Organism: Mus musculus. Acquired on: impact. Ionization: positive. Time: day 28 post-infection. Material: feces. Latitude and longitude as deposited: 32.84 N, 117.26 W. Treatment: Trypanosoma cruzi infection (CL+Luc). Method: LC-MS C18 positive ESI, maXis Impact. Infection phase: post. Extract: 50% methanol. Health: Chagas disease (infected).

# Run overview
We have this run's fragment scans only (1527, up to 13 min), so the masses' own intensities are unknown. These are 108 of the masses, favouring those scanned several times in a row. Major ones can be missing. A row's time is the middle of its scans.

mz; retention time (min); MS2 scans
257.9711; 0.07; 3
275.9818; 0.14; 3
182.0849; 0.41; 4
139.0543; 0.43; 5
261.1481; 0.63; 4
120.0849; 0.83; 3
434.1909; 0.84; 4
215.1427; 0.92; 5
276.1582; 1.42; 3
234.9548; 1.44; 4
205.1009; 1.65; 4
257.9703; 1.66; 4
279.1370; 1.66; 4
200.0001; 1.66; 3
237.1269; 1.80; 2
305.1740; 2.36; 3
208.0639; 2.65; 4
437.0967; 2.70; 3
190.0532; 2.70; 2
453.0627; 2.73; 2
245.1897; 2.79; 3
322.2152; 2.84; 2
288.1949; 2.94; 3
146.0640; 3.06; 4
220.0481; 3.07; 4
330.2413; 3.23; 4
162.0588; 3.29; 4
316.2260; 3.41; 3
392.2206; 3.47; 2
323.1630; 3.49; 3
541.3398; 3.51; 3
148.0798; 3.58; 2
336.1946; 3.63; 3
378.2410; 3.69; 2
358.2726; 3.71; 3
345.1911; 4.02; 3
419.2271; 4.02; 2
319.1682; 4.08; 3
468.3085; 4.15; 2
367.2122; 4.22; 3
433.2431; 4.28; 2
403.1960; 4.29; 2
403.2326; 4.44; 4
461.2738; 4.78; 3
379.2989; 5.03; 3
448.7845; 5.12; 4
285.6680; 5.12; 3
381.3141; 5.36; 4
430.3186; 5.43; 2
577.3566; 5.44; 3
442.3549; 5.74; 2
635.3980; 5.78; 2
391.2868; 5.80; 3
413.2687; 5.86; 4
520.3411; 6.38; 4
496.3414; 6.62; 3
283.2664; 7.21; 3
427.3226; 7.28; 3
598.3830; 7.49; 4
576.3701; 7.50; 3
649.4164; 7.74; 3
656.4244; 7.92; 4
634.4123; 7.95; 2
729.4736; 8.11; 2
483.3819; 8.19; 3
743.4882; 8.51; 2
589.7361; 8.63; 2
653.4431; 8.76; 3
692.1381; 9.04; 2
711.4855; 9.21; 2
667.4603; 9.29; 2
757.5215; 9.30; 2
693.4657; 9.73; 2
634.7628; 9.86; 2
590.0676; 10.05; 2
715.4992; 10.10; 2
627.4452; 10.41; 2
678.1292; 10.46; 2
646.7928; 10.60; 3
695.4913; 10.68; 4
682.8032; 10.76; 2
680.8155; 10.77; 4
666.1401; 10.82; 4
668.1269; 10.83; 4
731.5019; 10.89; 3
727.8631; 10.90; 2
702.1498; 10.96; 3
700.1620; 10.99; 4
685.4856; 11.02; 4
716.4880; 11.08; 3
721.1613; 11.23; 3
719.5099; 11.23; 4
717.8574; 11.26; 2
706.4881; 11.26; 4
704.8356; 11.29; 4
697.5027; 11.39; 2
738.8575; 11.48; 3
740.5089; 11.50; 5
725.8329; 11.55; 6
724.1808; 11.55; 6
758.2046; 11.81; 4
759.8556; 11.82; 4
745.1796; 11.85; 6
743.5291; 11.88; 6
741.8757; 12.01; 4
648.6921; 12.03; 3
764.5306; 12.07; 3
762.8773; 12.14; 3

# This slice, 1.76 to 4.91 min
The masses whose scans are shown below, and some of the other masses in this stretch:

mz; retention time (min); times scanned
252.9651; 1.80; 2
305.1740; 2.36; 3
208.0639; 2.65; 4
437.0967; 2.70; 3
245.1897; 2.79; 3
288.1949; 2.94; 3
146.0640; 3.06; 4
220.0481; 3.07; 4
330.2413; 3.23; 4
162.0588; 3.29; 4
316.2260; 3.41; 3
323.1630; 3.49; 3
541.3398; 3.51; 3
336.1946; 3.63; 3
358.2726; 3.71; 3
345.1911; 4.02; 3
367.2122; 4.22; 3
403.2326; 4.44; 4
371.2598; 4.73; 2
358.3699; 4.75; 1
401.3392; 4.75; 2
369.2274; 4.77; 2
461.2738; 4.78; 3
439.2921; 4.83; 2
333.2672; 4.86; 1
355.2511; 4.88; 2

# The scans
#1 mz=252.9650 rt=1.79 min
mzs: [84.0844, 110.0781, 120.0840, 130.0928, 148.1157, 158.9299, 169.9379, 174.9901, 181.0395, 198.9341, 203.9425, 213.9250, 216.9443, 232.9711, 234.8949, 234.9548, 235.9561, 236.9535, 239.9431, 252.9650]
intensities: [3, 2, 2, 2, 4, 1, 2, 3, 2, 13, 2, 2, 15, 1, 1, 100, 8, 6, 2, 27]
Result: Likely inorganic or metal-containing ion.

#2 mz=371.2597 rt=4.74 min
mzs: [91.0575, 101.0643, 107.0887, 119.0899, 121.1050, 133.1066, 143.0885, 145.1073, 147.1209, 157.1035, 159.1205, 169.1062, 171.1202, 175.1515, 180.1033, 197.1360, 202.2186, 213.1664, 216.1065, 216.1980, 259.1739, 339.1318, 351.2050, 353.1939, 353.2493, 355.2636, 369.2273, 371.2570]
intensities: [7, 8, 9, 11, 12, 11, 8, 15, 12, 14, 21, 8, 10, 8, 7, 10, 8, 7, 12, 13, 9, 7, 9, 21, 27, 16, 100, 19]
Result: The ion is C24H35O3+. Some main peaks are unassigned, so the spectrum may be mixed.

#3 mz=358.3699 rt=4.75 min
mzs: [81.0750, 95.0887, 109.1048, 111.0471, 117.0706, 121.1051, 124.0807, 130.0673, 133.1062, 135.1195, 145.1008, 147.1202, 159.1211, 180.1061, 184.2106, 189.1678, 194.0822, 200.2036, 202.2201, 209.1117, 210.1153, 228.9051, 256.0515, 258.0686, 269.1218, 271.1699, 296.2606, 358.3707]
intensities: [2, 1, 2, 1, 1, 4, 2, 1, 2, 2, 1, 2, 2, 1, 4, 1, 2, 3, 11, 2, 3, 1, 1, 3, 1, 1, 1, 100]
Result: The ion is C22H48NO2+. This scan alone may not settle the call.

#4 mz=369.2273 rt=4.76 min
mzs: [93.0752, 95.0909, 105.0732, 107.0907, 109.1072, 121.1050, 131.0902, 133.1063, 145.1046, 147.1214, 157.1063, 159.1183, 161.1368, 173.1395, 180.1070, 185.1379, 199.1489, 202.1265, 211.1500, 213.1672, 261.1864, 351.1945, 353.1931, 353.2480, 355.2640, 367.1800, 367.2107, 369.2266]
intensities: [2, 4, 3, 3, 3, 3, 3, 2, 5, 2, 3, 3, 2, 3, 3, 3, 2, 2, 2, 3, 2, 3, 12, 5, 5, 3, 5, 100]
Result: The ion is C18H34NaO6+. Another ion of the same compound would help confirm this.

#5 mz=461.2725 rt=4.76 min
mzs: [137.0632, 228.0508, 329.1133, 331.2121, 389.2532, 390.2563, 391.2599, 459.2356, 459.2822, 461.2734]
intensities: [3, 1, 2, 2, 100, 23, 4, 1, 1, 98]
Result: Likely formula C21H42O9 ([M+Na]+, ion C21H42NaO9+).
Candidates for C21H42O9 [M+Na]+, with the chance of each: CC(O)COC(C)COC(C)COC(C)COC(C)COC(C)COCCC(=O)O (0.24) | CC(O)COC(C)COC(C)COC(C)COC(C)COC(C)COC(C)C(=O)O (in silico) (0.11) | not listed (0.65)

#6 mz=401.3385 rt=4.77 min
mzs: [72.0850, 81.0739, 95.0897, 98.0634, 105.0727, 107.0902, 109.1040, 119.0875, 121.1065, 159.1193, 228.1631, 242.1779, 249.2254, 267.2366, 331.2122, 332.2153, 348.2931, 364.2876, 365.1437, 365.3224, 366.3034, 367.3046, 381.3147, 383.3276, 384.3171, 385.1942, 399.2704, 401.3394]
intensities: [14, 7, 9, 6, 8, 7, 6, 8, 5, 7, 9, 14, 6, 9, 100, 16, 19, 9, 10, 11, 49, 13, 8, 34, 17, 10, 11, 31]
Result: Likely formula C22H44N2O4 ([M+H]+, ion C22H45N2O4+).

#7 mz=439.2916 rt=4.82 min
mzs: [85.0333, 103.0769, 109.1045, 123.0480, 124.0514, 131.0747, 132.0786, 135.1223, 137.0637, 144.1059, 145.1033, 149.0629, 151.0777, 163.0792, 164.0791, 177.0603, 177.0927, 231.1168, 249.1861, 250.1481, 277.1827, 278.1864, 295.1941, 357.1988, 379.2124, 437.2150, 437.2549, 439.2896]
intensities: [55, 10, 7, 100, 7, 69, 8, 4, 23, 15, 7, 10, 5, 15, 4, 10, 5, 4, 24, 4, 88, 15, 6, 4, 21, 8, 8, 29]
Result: Appears at about the same time as scan 5, and the two masses fit one molecule, C21H42O9, as [M+Na]+ there and [M+H]+ here. That would make the ion C21H43O9+.

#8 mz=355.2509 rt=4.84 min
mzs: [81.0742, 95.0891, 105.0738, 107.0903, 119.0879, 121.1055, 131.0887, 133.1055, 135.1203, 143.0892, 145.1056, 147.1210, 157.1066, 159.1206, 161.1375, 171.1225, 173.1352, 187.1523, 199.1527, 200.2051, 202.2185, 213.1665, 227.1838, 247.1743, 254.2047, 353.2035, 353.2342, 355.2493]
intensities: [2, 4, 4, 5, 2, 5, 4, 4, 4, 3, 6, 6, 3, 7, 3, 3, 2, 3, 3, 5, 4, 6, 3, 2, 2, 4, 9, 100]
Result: Best ion formula, uncertain: C20H35O5+. This scan alone may not settle the call.

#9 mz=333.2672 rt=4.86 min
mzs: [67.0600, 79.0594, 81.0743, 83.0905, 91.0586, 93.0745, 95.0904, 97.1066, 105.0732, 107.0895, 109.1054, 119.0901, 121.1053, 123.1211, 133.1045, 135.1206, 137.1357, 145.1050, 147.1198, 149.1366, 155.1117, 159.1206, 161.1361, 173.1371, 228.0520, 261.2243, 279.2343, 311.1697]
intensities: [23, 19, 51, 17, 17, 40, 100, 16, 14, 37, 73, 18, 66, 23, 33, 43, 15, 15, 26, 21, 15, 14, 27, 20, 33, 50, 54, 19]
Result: Likely formula C18H36O5 ([M+H]+, ion C18H37O5+). Some main peaks are unassigned, so the spectrum may be mixed.

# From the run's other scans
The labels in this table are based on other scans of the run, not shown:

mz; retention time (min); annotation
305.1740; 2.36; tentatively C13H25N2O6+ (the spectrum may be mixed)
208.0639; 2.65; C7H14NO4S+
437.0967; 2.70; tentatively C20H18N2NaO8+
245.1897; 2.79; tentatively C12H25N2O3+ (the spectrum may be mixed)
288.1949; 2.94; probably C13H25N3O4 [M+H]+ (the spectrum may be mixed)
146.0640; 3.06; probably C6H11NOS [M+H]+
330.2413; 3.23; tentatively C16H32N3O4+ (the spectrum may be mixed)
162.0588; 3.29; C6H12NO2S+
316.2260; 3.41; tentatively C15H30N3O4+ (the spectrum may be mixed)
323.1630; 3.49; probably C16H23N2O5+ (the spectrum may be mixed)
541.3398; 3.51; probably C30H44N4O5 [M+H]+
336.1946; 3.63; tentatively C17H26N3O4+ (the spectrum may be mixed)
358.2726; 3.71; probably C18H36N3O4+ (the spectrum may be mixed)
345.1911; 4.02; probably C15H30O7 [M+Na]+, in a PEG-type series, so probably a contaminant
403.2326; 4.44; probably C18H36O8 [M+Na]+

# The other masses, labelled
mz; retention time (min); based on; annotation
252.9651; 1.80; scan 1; probably an inorganic or metal-containing ion
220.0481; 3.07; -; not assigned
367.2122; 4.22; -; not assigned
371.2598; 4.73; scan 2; probably C24H35O3+ (the spectrum may be mixed)
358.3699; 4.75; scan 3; probably C22H48NO2+
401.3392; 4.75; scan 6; probably C22H44N2O4 [M+H]+
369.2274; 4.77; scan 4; probably C18H34NaO6+
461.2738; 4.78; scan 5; probably C21H42O9 [M+Na]+
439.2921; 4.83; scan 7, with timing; tentatively C21H43O9+ (the spectrum may be mixed), though it may just be [M+K]+ of the molecule that gives 401.3392 (C22H44N2O4)
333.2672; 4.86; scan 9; probably C18H36O5 [M+H]+ (the spectrum may be mixed)
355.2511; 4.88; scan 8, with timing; tentatively C20H35O5+, though it may just be [M+Na]+ of the molecule that gives 333.2672 (C18H36O5)